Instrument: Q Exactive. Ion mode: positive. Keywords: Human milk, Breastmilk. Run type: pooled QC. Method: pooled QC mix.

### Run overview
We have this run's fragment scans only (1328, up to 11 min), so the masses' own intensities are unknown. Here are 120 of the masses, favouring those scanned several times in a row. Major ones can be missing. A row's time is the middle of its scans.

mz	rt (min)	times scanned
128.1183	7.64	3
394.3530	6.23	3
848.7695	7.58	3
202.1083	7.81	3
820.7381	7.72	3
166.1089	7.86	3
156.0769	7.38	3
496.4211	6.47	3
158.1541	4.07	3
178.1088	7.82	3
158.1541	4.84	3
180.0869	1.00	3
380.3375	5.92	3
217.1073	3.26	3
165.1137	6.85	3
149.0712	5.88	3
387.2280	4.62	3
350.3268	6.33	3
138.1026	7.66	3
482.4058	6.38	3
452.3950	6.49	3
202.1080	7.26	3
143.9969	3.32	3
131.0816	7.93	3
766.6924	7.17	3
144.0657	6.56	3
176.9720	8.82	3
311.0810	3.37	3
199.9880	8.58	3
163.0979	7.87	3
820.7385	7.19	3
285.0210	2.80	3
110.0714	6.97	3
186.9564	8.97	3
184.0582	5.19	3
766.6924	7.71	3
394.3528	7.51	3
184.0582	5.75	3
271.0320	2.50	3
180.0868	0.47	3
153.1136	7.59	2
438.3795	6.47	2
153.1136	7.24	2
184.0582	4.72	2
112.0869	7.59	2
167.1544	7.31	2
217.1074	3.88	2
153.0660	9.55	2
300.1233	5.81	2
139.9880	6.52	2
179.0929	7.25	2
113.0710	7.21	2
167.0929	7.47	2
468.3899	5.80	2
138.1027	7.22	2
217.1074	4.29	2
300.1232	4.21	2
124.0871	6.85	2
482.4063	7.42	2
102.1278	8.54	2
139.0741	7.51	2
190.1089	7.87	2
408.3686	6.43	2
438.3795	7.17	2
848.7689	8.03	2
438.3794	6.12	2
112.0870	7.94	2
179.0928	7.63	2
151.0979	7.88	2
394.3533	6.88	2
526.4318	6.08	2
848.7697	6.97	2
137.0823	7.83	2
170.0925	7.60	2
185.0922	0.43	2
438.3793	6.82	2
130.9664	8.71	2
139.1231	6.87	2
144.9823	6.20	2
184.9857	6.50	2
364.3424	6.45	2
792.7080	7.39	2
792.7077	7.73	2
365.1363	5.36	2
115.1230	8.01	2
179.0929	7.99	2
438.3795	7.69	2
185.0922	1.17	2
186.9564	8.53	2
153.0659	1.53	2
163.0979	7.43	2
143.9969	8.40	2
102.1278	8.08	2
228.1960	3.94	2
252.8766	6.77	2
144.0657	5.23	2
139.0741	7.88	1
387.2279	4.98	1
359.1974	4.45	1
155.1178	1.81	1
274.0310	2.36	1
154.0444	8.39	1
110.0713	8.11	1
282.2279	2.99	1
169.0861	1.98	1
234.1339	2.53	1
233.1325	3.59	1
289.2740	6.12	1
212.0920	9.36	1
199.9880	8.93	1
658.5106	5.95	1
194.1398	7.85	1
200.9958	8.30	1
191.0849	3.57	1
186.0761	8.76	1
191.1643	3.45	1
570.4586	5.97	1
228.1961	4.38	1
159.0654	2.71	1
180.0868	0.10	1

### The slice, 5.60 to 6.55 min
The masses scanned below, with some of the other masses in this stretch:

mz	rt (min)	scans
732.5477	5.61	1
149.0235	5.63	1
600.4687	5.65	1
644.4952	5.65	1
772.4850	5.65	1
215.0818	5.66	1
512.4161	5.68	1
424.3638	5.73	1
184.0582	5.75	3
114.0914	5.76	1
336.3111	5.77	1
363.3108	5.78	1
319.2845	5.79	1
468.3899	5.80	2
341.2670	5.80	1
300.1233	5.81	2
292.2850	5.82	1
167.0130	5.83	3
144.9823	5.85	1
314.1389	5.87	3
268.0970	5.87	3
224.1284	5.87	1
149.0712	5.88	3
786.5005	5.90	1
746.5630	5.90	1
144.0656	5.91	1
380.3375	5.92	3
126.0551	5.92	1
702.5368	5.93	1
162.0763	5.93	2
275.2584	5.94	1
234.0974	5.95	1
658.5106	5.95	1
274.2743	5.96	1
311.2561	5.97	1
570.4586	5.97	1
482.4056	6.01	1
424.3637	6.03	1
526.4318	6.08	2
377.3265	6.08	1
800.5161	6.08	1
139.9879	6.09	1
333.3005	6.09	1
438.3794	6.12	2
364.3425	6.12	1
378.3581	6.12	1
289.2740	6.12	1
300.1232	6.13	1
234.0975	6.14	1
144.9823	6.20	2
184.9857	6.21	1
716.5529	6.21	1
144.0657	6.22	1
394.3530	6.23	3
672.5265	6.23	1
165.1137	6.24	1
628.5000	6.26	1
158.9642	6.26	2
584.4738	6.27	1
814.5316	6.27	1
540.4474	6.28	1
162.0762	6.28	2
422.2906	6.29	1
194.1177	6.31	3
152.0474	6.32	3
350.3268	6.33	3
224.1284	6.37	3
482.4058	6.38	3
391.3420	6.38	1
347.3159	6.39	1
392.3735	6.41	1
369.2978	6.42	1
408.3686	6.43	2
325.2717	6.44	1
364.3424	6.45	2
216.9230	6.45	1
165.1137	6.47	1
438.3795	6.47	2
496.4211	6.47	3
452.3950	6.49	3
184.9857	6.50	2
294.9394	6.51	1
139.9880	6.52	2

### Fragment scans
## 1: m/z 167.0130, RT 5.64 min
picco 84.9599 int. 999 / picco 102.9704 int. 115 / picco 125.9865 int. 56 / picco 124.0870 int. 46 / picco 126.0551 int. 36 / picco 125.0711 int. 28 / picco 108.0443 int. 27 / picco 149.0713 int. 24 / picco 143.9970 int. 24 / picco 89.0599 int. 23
Likely inorganic or metal-containing ion.

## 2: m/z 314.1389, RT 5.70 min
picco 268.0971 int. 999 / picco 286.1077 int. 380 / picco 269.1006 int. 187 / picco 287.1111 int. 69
[M+H]+ of C18H19NO4: Coumarin 314, CCOC(=O)c1cc2cc3c4c(c2oc1=O)CCCN4CCC3, or an isomer much like it. Likely class: Coumarins and derivatives.
Chance of each structure for C18H19NO4 [M+H]+: 44% Coumarin 314, CCOC(=O)c1cc2cc3c4c(c2oc1=O)CCCN4CCC3 | 56% not listed
Assigned peaks: 268.0971 C16H14NO3+ (loss of C2H6O) | 286.1077 C16H16NO4+ (loss of C2H4)

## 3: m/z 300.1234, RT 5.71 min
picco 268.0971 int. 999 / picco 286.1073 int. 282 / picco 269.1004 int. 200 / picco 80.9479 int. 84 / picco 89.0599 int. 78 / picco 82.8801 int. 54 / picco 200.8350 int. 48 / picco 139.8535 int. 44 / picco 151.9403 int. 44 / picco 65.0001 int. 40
Neutral losses: CH4O to 268.0971. Candidate ion formulas, none certain: C17H18NO4+ 0.84. If right, neutral C17H17NO4, [M+H]+. Assuming C17H18NO4+: fragment formulas: 286.1073 C16H16NO4+, 268.0971 C16H14NO3+.

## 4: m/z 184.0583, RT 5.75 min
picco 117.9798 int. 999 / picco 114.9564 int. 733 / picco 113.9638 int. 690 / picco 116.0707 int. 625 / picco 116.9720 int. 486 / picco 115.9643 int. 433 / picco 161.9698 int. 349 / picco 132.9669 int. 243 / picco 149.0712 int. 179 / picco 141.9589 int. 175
Tentative composition C6H11NNaO4+. A better scan would help confirm this. Much of the strong signal is not assigned to this ion.

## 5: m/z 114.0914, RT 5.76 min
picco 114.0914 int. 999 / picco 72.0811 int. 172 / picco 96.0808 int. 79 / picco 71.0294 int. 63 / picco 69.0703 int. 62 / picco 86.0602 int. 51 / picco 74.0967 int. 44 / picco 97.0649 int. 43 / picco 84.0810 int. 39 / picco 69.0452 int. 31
Ion C6H12NO+, likely [M+H]+ of C6H11NO; structure open.
Chance of each structure for C6H11NO [M+H]+: 8% 3-iminohexan-2-one, CCCC(=N)C(C)=O | 5% 2-Acetylpyrrolidine, CC(=O)C1CCCN1 | 3% 5-iminohexan-2-one, CC(=N)CCC(C)=O | 84% not listed
Assigned peaks: 69.0703 C5H9+ (loss of CH3NO) | 72.0811 C4H10N+ (loss of C2H2O) | 84.0810 C5H10N+ (loss of CH2O) | 86.0602 C4H8NO+ (loss of C2H4) | 96.0808 C6H10N+ (loss of H2O) | 97.0649 C6H9O+ (loss of NH3) | 114.0914 C6H12NO+ (precursor)

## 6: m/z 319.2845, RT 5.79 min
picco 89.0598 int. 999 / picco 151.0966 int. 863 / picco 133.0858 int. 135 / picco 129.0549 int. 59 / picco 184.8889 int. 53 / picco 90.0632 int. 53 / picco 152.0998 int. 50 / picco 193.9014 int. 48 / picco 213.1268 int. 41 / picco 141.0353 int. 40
Likely Triethylene Glycol Monododecyl Ether, CCCCCCCCCCCCOCCOCCOCCO or a close isomer (C18H38O4, [M+H]+). Likely class: Organooxygen compounds.
Assigned peaks: 151.0966 C6H15O4+ (loss of C12H24)

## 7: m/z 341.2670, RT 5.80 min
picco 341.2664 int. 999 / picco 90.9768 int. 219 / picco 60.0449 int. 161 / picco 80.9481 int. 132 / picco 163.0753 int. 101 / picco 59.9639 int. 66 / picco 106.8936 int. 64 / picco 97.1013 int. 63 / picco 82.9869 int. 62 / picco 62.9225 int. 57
Appears at about the same time as scan 6, and together they fit one molecule, C18H38O4, as [M+H]+ there and [M+Na]+ here. So this ion is probably C18H38NaO4+.

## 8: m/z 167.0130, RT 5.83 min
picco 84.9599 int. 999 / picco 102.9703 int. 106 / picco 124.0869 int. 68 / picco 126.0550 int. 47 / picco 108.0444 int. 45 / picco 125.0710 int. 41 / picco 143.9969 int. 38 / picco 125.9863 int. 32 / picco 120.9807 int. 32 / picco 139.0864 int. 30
Reads as calcium adduct ion (CaC5H7N2O2+).

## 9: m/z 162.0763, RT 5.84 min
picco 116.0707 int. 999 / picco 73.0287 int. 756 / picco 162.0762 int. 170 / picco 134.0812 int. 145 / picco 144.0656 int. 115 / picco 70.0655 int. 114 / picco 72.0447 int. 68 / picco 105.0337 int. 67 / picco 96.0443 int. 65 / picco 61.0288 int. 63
The ion is C6H12NO4+.
Assigned peaks: 61.0288 C2H5O2+ (loss of C4H7NO2) | 70.0655 C4H8N+ (loss of C2H4O4) | 72.0447 C3H6NO+ (loss of C3H6O3) | 73.0287 C3H5O2+ (loss of C3H7NO2) | 96.0443 C5H6NO+ | 116.0707 C5H10NO2+ (loss of CH2O2) | 134.0812 C5H12NO3+ (loss of CO) | 144.0656 C6H10NO3+ (loss of H2O) | 162.0762 C6H12NO4+ (precursor)

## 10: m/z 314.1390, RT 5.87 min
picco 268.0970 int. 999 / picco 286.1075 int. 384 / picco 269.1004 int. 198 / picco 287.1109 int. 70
[M+H]+ of C18H19NO4: Coumarin 314, CCOC(=O)c1cc2cc3c4c(c2oc1=O)CCCN4CCC3. Likely class: Coumarins and derivatives.
Chance of each structure for C18H19NO4 [M+H]+: 94% Coumarin 314, CCOC(=O)c1cc2cc3c4c(c2oc1=O)CCCN4CCC3 | 6% not listed
Assigned peaks: 268.0970 C16H14NO3+ (loss of C2H6O) | 286.1075 C16H16NO4+ (loss of C2H4)

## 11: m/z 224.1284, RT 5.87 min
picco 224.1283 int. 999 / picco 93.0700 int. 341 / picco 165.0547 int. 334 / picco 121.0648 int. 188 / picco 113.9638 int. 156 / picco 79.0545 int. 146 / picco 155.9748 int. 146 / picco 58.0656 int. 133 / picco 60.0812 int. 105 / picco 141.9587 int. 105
The ion is C12H18NO3+.
Assigned peaks: 58.0656 C3H8N+ (loss of C9H10O3) | 60.0812 C3H10N+ (loss of C9H8O3) | 79.0545 C6H7+ (loss of C6H11NO3) | 93.0700 C7H9+ (loss of C5H9NO3) | 121.0648 C8H9O+ (loss of C4H9NO2) | 165.0547 C9H9O3+ (loss of C3H9N) | 224.1283 C12H18NO3+ (precursor)

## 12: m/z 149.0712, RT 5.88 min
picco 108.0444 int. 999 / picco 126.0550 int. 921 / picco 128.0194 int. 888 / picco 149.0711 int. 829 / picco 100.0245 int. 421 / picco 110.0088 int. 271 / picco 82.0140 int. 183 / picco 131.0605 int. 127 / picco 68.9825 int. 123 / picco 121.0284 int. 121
Tentative composition C8H9N2O+. Much of the strong signal is not assigned to this ion.

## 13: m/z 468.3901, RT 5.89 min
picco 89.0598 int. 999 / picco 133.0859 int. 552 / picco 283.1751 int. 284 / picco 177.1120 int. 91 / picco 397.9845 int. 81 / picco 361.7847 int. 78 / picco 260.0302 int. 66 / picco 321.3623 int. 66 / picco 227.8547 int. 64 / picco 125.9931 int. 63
Ion C24H54NO7+, likely [M+NH4]+ of C24H50O7; structure open. Likely class: Organooxygen compounds.
Chance of each structure for C24H50O7 [M+NH4]+: 14% Hexaethylene glycol monododecyl ether, CCCCCCCCCCCCOCCOCCOCCOCCOCCOCCO | 10% CCCCCCCCCCC(C)OCCOCCOCCOCCOCCOCCO (in silico) | 5% CC(C)CC(C)CC(CC(C)C)OCCOCCOCCOCCOCCOCCO | 71% not listed
Assigned peaks: 283.1751 C12H27O7+ (loss of C12H27N)

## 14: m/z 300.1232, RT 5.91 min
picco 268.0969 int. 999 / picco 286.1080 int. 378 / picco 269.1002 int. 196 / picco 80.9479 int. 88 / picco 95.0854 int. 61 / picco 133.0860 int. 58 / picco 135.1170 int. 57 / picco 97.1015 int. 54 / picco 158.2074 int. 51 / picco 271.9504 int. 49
Ion C17H18NO4+, likely [M+H]+ of C17H17NO4; structure open.
Assigned peaks: 95.0854 C7H11+ | 97.1015 C7H13+ | 268.0969 C16H14NO3+ (loss of CH4O) | 286.1080 C16H16NO4+ (loss of CH2)

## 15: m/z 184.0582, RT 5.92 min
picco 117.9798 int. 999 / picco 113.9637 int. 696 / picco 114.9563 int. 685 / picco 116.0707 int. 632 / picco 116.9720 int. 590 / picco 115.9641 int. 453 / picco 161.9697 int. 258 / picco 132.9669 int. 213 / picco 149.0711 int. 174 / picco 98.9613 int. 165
Tentative composition C6H11NNaO4+. A better scan would help confirm this. Much of the strong signal is not assigned to this ion.

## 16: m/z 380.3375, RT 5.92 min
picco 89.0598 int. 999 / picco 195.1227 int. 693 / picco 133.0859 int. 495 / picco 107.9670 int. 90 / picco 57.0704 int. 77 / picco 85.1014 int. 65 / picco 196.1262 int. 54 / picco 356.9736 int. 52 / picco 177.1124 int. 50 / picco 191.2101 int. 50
Tentatively 3,6,9,12-Tetraoxatetracosan-1-ol, CCCCCCCCCCCCOCCOCCOCCOCCO or a related isomer (C20H42O5, [M+NH4]+). Likely class: Organooxygen compounds.
Assigned peaks: 57.0704 C4H9+ | 85.1014 C6H13+ | 195.1227 C8H19O5+ (loss of C12H27N)

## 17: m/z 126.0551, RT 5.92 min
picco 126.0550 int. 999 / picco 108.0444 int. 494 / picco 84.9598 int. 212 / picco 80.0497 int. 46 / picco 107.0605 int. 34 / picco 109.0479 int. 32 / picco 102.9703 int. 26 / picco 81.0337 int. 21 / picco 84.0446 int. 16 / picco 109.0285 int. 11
Ion C6H8NO2+, likely [M+H]+ of C6H7NO2; structure open. Likely class: Phenols.
Chance of each structure for C6H7NO2 [M+H]+: 11% 4-aminobenzene-1,3-diol, Nc1ccc(O)cc1O | 11% 4-Aminocatechol, Nc1ccc(O)c(O)c1 | 7% 3-aminobenzene-1,2-diol, Nc1cccc(O)c1O | 5% 2-aminobenzene-1,3-diol, Nc1c(O)cccc1O | 4% aminohydroquinone, Nc1cc(O)ccc1O | 62% not listed
Assigned peaks: 80.0497 C5H6N+ (loss of CH2O2) | 81.0337 C5H5O+ (loss of CH3NO) | 108.0444 C6H6NO+ (loss of H2O) | 126.0550 C6H8NO2+ (precursor)

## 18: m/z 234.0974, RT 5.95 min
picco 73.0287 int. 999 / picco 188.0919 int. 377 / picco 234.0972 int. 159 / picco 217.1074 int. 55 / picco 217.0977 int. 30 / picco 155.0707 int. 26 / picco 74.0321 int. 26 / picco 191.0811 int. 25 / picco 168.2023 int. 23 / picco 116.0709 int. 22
The ion is C9H16NO6+. Likely class: Carboxylic acids and derivatives.
Chance of each structure for C9H15NO6 [M+H]+: 42% 2-[bis(2-formyloxyethyl)amino]ethyl formate, O=COCCN(CCOC=O)CCOC=O | 5% 3-[bis(2-formyloxyethyl)amino]propanoic acid, O=COCCN(CCOC=O)CCC(=O)O | 4% 3-[bis(2-carboxyethyl)amino]propanoic acid, O=C(O)CCN(CCC(=O)O)CCC(=O)O | 49% not listed
Assigned peaks: 73.0287 C3H5O2+ (loss of C6H11NO4) | 188.0919 C8H14NO4+ (loss of CH2O2) | 234.0972 C9H16NO6+ (precursor)

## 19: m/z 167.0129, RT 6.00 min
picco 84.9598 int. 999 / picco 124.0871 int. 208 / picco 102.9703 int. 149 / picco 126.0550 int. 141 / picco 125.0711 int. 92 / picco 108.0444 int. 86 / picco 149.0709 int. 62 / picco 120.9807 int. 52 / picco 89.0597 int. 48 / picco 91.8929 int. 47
Reads as calcium adduct ion (CaC5H7N2O2+).

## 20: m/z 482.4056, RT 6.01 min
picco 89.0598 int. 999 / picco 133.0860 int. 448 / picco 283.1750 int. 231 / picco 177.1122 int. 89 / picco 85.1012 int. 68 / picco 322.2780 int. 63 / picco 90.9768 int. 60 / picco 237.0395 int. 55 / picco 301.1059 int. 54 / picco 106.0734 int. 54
Ion C25H56NO7+, likely [M+NH4]+ of C25H52O7; structure open. Likely class: Organooxygen compounds.
Assigned peaks: 85.1012 C6H13+ | 283.1750 C12H27O7+ (loss of C13H29N)

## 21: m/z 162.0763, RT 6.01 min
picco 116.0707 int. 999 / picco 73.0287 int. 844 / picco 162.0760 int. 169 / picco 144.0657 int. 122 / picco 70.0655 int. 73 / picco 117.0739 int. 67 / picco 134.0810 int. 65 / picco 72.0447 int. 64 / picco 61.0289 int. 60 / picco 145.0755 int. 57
The ion is C6H12NO4+.
Assigned peaks: 61.0289 C2H5O2+ (loss of C4H7NO2) | 70.0655 C4H8N+ (loss of C2H4O4) | 72.0447 C3H6NO+ (loss of C3H6O3) | 73.0287 C3H5O2+ (loss of C3H7NO2) | 116.0707 C5H10NO2+ (loss of CH2O2) | 134.0810 C5H12NO3+ (loss of CO) | 144.0657 C6H10NO3+ (loss of H2O) | 162.0760 C6H12NO4+ (precursor)

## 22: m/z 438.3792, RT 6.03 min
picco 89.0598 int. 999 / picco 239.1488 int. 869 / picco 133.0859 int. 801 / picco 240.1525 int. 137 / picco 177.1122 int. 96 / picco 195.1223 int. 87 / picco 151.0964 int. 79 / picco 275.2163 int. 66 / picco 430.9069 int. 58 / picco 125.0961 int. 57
Ion C23H52NO6+, likely [M+NH4]+ of C23H48O6; structure open. Likely class: Organooxygen compounds.
Chance of each structure for C23H48O6 [M+NH4]+: 13% 2-[2-[2-[2-(2-tridecoxyethoxy)ethoxy]ethoxy]ethoxy]ethanol, CCCCCCCCCCCCCOCCOCCOCCOCCOCCO | 8% CCCCCCCCCCCC(C)OCCOCCOCCOCCOCCO (in silico) | 3% CCCCCCCC(CCCCC)OCCOCCOCCOCCOCCO | 76% not listed
Assigned peaks: 125.0961 C8H13O+ | 151.0964 C6H15O4+ | 195.1223 C8H19O5+ | 239.1488 C10H23O6+ (loss of C13H29N)

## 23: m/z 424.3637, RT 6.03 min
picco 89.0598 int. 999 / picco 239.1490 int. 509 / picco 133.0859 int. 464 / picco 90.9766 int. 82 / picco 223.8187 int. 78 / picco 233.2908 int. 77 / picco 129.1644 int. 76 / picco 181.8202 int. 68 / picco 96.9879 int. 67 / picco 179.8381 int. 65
Tentatively Laureth-5, CCCCCCCCCCCCOCCOCCOCCOCCOCCO or a related isomer (C22H46O6, [M+NH4]+). Likely class: Organooxygen compounds.
Assigned peaks: 129.1644 C9H21+ | 239.1490 C10H23O6+ (loss of C12H27N)

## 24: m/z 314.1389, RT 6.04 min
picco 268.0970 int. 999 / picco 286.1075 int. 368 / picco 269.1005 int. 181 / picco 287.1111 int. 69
[M+H]+ of C18H19NO4: Coumarin 314, CCOC(=O)c1cc2cc3c4c(c2oc1=O)CCCN4CCC3. Likely class: Coumarins and derivatives.
Chance of each structure for C18H19NO4 [M+H]+: 94% Coumarin 314, CCOC(=O)c1cc2cc3c4c(c2oc1=O)CCCN4CCC3 | 6% not listed
Assigned peaks: 268.0970 C16H14NO3+ (loss of C2H6O) | 286.1075 C16H16NO4+ (loss of C2H4)

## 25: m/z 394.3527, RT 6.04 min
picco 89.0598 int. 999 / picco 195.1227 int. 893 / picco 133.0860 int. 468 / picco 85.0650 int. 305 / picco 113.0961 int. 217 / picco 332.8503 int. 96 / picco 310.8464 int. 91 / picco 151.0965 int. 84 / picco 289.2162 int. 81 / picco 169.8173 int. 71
Ion C21H48NO5+, likely [M+NH4]+ of C21H44O5; structure open. Likely class: Organooxygen compounds.
Chance of each structure for C21H44O5 [M+NH4]+: 16% 2-[2-[2-(2-tridecoxyethoxy)ethoxy]ethoxy]ethanol, CCCCCCCCCCCCCOCCOCCOCCOCCO | 3% CCCCCCCCCCCC(C)OCCOCCOCCOCCO (in silico) | 81% not listed
Assigned peaks: 85.0650 C5H9O+ | 113.0961 C7H13O+ | 151.0965 C6H15O4+ | 195.1227 C8H19O5+ (loss of C13H29N)

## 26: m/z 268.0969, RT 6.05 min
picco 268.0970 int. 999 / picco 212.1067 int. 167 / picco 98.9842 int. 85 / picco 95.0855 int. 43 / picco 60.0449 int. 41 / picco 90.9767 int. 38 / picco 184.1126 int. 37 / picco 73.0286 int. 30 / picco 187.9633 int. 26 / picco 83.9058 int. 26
The ion is C16H14NO3+.

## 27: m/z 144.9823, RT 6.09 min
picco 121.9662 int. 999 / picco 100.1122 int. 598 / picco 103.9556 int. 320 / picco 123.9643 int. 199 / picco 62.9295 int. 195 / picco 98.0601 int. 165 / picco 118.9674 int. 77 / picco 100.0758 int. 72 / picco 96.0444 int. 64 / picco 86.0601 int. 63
Likely inorganic or metal-containing ion. A better scan would help confirm this.

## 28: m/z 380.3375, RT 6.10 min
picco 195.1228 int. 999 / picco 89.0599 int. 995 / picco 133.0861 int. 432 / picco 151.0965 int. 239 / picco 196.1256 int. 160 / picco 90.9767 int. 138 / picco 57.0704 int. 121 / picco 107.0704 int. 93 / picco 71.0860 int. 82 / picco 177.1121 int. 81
Tentatively 3,6,9,12-Tetraoxatetracosan-1-ol, CCCCCCCCCCCCOCCOCCOCCOCCO or a related isomer (C20H42O5, [M+NH4]+). Likely class: Organooxygen compounds.
Assigned peaks: 57.0704 C4H9+ | 71.0860 C5H11+ | 107.0704 C4H11O3+ | 151.0965 C6H15O4+ | 195.1228 C8H19O5+ (loss of C12H27N)

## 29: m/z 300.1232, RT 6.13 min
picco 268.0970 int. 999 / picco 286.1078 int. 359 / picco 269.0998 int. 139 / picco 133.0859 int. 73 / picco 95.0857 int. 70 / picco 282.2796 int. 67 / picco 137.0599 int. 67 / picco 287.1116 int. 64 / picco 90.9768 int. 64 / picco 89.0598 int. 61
Ion C17H18NO4+, likely [M+H]+ of C17H17NO4; structure open.
Chance of each structure for C17H17NO4 [M+H]+: 20% COC(=O)c1cc2cc3c4c(c2oc1=O)CCCN4CCC3 (in silico) | 80% not listed
Assigned peaks: 95.0857 C7H11+ | 137.0599 C8H9O2+ (loss of C9H9NO2) | 268.0970 C16H14NO3+ (loss of CH4O) | 286.1078 C16H16NO4+ (loss of CH2)

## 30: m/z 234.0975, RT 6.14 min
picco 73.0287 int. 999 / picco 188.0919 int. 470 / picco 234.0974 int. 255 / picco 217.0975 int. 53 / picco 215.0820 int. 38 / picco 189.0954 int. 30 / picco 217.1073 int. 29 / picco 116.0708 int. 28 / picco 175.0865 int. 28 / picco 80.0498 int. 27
The ion is C9H16NO6+. Likely class: Carboxylic acids and derivatives.
Chance of each structure for C9H15NO6 [M+H]+: 42% 2-[bis(2-formyloxyethyl)amino]ethyl formate, O=COCCN(CCOC=O)CCOC=O | 5% 3-[bis(2-formyloxyethyl)amino]propanoic acid, O=COCCN(CCOC=O)CCC(=O)O | 4% 3-[bis(2-carboxyethyl)amino]propanoic acid, O=C(O)CCN(CCC(=O)O)CCC(=O)O | 49% not listed
Assigned peaks: 73.0287 C3H5O2+ (loss of C6H11NO4) | 188.0919 C8H14NO4+ (loss of CH2O2) | 234.0974 C9H16NO6+ (precursor)

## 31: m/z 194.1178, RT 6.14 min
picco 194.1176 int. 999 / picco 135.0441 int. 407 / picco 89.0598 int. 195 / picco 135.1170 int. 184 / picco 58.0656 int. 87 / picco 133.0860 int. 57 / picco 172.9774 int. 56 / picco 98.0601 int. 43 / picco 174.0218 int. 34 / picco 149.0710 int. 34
The ion is C11H16NO2+.
Chance of each structure: 22% (3-carboxyphenyl)methyl-trimethylazanium, C[N+](C)(C)Cc1cccc(C(=O)O)c1 as [M]+ | 17% (4-carboxyphenyl)methyl-trimethylazanium, C[N+](C)(C)Cc1ccc(C(=O)O)cc1 as [M]+ | 11% 1,3-Benzodioxolylbutanamine, CCC(N)Cc1ccc2c(c1)OCO2 as [M+H]+ | 3% C[N+](C)(C)CC(=O)c1ccc(O)cc1 as [M]+ (in silico) | 47% not listed
Assigned peaks: 58.0656 C3H8N+ (loss of C8H8O2) | 98.0601 C5H8NO+ (loss of C6H8O) | 135.0441 C8H7O2+ (loss of C3H9N) | 135.1170 C10H15+ (loss of CHNO2) | 194.1176 C11H16NO2+ (precursor)

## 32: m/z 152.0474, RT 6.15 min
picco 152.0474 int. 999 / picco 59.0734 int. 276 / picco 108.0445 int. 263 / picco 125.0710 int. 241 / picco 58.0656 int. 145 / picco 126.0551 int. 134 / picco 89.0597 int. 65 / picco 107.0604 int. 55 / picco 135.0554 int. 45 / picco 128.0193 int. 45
The ion is C6H11KNO+. This ion alone may not settle the call.

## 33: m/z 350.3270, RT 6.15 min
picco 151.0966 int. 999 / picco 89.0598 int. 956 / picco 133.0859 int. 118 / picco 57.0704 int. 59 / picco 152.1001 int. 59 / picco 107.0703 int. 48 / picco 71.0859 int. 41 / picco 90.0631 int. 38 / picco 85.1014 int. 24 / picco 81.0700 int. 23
Tentatively 2-[2-(2-tridecoxyethoxy)ethoxy]ethanol, CCCCCCCCCCCCCOCCOCCOCCO or a related isomer (C19H40O4, [M+NH4]+). Likely class: Organooxygen compounds.
Assigned peaks: 57.0704 C4H9+ | 71.0859 C5H11+ | 107.0703 C4H11O3+ | 151.0966 C6H15O4+ (loss of C13H29N)

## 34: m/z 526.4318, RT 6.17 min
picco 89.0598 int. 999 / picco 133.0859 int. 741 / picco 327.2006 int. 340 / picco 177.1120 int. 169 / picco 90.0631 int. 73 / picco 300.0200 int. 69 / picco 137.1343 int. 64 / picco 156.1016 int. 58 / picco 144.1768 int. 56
Ion C27H60NO8+, likely [M+NH4]+ of C27H56O8; structure open. Likely class: Organooxygen compounds.
Chance of each structure for C27H56O8 [M+NH4]+: 19% CCCCCCCCCCCCCOCCOCCOCCOCCOCCOCCOCCO | 10% CCCCCCCCCCCC(C)OCCOCCOCCOCCOCCOCCOCCO (in silico) | 71% not listed
Assigned peaks: 156.1016 C8H14NO2+ | 327.2006 C14H31O8+ (loss of C13H29N)

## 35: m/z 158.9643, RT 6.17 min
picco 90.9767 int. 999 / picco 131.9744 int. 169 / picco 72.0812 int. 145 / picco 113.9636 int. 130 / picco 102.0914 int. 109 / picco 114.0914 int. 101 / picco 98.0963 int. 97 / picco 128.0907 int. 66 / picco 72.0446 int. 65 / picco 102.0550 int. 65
Likely salt cluster ion.

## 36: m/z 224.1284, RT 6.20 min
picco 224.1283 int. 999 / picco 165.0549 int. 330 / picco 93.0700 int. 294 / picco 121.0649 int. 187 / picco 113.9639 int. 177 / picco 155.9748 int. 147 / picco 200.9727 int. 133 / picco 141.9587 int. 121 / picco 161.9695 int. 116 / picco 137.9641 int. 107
The ion is C12H18NO3+.

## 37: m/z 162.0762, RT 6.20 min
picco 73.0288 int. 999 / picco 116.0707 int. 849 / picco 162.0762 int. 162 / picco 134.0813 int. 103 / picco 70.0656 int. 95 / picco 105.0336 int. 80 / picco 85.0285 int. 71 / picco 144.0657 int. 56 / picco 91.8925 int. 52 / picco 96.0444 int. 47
The ion is C6H12NO4+.
Assigned peaks: 70.0656 C4H8N+ (loss of C2H4O4) | 73.0288 C3H5O2+ (loss of C3H7NO2) | 85.0285 C4H5O2+ (loss of C2H7NO2) | 96.0444 C5H6NO+ | 116.0707 C5H10NO2+ (loss of CH2O2) | 134.0813 C5H12NO3+ (loss of CO) | 144.0657 C6H10NO3+ (loss of H2O) | 162.0762 C6H12NO4+ (precursor)

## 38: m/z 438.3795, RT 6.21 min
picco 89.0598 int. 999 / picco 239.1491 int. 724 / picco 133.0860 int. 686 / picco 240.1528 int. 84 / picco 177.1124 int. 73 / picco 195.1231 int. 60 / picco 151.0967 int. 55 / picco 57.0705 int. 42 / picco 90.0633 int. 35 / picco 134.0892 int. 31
Ion C23H52NO6+, likely [M+NH4]+ of C23H48O6; structure open. Likely class: Organooxygen compounds.
Chance of each structure for C23H48O6 [M+NH4]+: 13% 2-[2-[2-[2-(2-tridecoxyethoxy)ethoxy]ethoxy]ethoxy]ethanol, CCCCCCCCCCCCCOCCOCCOCCOCCOCCO | 8% CCCCCCCCCCCC(C)OCCOCCOCCOCCOCCO (in silico) | 3% CCCCCCCC(CCCCC)OCCOCCOCCOCCOCCO | 76% not listed
Assigned peaks: 57.0705 C4H9+ | 151.0967 C6H15O4+ | 195.1231 C8H19O5+ | 239.1491 C10H23O6+ (loss of C13H29N)

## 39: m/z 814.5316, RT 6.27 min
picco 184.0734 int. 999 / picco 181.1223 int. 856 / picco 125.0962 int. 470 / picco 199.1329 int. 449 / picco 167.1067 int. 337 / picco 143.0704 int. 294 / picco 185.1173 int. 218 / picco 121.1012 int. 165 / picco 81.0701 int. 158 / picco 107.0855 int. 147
Small ions: 167.1067 C10H15O2+, 143.0704 C7H11O3+, 125.0962 C8H13O+, 121.1012 C9H13+, 107.0855 C8H11+, 81.0701 C6H9+.

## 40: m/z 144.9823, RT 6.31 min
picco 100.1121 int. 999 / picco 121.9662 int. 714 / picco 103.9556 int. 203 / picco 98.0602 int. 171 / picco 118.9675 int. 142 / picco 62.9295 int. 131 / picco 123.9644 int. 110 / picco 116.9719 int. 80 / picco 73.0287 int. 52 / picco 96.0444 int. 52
Likely inorganic or metal-containing ion. A better scan would help confirm this.

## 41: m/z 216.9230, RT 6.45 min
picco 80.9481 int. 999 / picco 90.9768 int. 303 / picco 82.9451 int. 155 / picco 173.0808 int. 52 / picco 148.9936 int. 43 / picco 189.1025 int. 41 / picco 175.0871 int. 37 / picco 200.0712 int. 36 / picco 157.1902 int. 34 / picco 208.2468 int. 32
Reads as salt cluster ion (C2O2ClF3Na3+).

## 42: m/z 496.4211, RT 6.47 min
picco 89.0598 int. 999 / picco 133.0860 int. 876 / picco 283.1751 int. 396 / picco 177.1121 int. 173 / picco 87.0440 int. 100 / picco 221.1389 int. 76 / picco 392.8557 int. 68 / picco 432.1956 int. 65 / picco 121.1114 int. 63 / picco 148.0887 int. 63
Ion C26H58NO7+, likely [M+NH4]+ of C26H54O7; structure open. Likely class: Organooxygen compounds.
Assigned peaks: 87.0440 C4H7O2+ | 283.1751 C12H27O7+

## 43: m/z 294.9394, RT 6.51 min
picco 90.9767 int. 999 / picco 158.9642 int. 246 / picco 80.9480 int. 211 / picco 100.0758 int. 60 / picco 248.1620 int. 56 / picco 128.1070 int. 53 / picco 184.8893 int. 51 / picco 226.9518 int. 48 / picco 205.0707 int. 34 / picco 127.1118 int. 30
Likely salt cluster ion.

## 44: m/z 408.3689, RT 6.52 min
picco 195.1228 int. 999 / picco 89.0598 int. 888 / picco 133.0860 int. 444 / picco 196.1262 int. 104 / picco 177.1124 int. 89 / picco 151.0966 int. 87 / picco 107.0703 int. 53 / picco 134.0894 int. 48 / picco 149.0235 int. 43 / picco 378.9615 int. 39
Tentatively 2-[2-[2-(2-tetradecoxyethoxy)ethoxy]ethoxy]ethanol, CCCCCCCCCCCCCCOCCOCCOCCOCCO or a related isomer (C22H46O5, [M+NH4]+). Likely class: Organooxygen compounds.
Assigned peaks: 107.0703 C4H11O3+ | 151.0966 C6H15O4+ | 195.1228 C8H19O5+

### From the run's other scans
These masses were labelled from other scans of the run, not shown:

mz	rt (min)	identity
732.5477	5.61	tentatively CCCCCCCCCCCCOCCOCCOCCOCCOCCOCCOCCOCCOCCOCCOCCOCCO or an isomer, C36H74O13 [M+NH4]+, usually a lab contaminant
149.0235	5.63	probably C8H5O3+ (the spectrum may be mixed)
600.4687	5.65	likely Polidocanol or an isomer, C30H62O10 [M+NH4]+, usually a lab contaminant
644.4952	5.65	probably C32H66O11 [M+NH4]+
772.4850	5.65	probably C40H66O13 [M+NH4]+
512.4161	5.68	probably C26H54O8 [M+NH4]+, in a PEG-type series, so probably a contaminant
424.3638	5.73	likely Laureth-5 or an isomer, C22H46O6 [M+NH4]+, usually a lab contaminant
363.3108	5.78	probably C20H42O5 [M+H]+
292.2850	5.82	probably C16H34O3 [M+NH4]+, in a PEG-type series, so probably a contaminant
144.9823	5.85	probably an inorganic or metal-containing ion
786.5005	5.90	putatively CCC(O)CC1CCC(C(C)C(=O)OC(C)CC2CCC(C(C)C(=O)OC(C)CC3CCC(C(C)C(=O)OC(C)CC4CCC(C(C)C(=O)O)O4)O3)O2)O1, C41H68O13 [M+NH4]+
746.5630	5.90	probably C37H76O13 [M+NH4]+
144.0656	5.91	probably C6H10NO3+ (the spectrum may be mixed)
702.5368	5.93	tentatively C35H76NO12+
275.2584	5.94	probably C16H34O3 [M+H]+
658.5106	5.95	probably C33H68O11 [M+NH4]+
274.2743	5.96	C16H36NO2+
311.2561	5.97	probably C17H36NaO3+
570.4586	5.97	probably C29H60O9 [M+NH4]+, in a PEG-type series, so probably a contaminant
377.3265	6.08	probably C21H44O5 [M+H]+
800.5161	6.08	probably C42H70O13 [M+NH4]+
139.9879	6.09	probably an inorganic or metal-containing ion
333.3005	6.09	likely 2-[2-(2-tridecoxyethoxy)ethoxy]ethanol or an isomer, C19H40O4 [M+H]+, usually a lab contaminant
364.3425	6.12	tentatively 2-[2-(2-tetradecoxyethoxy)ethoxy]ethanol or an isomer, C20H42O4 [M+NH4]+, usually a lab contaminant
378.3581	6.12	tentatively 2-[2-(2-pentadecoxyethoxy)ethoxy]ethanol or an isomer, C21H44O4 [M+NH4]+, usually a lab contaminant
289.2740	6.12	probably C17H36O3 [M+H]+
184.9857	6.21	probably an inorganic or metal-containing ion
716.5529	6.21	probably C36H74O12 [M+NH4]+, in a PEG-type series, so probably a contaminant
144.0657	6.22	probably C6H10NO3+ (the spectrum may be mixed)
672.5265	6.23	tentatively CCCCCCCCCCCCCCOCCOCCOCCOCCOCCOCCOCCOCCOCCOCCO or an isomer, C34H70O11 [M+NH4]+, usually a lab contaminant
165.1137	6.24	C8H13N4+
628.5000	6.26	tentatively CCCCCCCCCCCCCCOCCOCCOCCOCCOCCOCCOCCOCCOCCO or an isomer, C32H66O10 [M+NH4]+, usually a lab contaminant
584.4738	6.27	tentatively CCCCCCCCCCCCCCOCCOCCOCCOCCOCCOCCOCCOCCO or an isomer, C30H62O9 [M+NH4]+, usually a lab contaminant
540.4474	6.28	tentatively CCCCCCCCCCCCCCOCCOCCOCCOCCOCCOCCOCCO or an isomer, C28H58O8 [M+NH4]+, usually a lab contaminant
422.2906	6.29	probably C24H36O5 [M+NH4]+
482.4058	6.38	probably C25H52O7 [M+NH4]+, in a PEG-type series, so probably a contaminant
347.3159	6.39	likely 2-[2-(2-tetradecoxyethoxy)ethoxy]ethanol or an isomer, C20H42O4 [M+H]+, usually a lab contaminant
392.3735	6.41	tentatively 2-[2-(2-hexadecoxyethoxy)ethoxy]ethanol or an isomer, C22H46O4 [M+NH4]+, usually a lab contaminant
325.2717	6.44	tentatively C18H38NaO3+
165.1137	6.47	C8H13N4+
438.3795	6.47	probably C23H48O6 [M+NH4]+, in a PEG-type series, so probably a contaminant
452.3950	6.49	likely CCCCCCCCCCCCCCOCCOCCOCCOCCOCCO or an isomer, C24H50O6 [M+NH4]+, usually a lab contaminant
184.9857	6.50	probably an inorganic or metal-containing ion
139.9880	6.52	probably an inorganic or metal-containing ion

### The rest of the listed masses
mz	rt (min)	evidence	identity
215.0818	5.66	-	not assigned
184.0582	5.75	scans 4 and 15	tentatively C6H11NNaO4+ (the spectrum may be mixed)
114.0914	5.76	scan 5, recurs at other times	probably C6H11NO [M+H]+ (perhaps background, or a peak's tail)
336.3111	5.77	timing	probably [M+NH4]+ of the molecule that gives 319.2845 (likely Triethylene Glycol Monododecyl Ether or an isomer), usually a lab contaminant
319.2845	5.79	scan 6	likely Triethylene Glycol Monododecyl Ether or an isomer, C18H38O4 [M+H]+, usually a lab contaminant
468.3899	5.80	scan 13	probably C24H50O7 [M+NH4]+, in a PEG-type series, so probably a contaminant
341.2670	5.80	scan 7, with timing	probably [M+Na]+ of the molecule that gives 319.2845 (likely Triethylene Glycol Monododecyl Ether or an isomer), usually a lab contaminant
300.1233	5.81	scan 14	probably C17H17NO4 [M+H]+
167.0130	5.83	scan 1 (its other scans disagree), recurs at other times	probably an inorganic or metal-containing ion (perhaps background, or a peak's tail)
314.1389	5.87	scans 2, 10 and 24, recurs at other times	Coumarin 314 or an isomer, C18H19NO4 [M+H]+, usually a lab contaminant (perhaps background, or a peak's tail)
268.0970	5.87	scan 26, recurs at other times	probably C16H14NO3+ (perhaps background, or a peak's tail)
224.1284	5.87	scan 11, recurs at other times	C12H18NO3+ (perhaps background, or a peak's tail)
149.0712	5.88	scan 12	tentatively C8H9N2O+ (the spectrum may be mixed)
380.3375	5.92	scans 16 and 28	tentatively 3,6,9,12-Tetraoxatetracosan-1-ol or an isomer, C20H42O5 [M+NH4]+, usually a lab contaminant
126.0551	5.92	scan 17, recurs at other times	probably C6H7NO2 [M+H]+ (perhaps background, or a peak's tail)
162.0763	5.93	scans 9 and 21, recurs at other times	C6H12NO4+ (perhaps background, or a peak's tail)
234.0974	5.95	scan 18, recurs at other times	C9H16NO6+ (perhaps background, or a peak's tail)
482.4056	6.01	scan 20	probably C25H52O7 [M+NH4]+, in a PEG-type series, so probably a contaminant
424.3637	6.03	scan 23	tentatively Laureth-5 or an isomer, C22H46O6 [M+NH4]+, usually a lab contaminant
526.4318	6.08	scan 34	probably C27H56O8 [M+NH4]+, in a PEG-type series, so probably a contaminant
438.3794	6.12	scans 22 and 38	probably C23H48O6 [M+NH4]+, in a PEG-type series, so probably a contaminant
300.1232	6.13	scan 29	probably C17H17NO4 [M+H]+
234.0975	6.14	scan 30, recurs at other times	C9H16NO6+ (perhaps background, or a peak's tail)
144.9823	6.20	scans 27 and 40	probably an inorganic or metal-containing ion
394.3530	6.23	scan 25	probably C21H44O5 [M+NH4]+, in a PEG-type series, so probably a contaminant
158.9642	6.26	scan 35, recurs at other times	probably a salt cluster ion (perhaps background, or a peak's tail)
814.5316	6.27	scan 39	not assigned
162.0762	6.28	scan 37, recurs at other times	C6H12NO4+ (perhaps background, or a peak's tail)
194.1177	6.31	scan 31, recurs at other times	C11H16NO2+ (perhaps background, or a peak's tail)
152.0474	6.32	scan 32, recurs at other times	probably C6H11KNO+ (perhaps background, or a peak's tail)
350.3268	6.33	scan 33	tentatively 2-[2-(2-tridecoxyethoxy)ethoxy]ethanol or an isomer, C19H40O4 [M+NH4]+, usually a lab contaminant
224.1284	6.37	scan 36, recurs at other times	probably C12H18NO3+ (perhaps background, or a peak's tail)
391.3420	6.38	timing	probably [M+H]+ of the molecule that gives 408.3686 (C22H46O5), usually a lab contaminant
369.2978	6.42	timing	probably [M+Na]+ of the molecule that gives 347.3159 (likely 2-[2-(2-tetradecoxyethoxy)ethoxy]ethanol or an isomer), usually a lab contaminant
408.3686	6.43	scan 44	tentatively 2-[2-[2-(2-tetradecoxyethoxy)ethoxy]ethoxy]ethanol or an isomer, C22H46O5 [M+NH4]+, usually a lab contaminant
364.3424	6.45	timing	probably [M+NH4]+ of the molecule that gives 347.3159 (likely 2-[2-(2-tetradecoxyethoxy)ethoxy]ethanol or an isomer), usually a lab contaminant
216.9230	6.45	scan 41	probably a salt cluster ion
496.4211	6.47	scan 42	probably C26H54O7 [M+NH4]+, in a PEG-type series, so probably a contaminant
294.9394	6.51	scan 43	probably a salt cluster ion

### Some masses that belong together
- At 5.79 min, 3 masses probably come from one molecule, likely Triethylene Glycol Monododecyl Ether or an isomer (C18H38O4), usually a lab contaminant: 319.2845 [M+H]+, 341.2670 [M+Na]+ and 336.3111 [M+NH4]+.
- At 6.39 min, 3 masses probably come from one molecule, likely 2-[2-(2-tetradecoxyethoxy)ethoxy]ethanol or an isomer (C20H42O4), usually a lab contaminant: 347.3159 [M+H]+, 369.2978 [M+Na]+ and 364.3424 [M+NH4]+.
- At 6.43 min, 2 masses probably come from one molecule, tentatively 2-[2-[2-(2-tetradecoxyethoxy)ethoxy]ethoxy]ethanol or an isomer (C22H46O5), usually a lab contaminant: 408.3686 [M+NH4]+ and 391.3420 [M+H]+.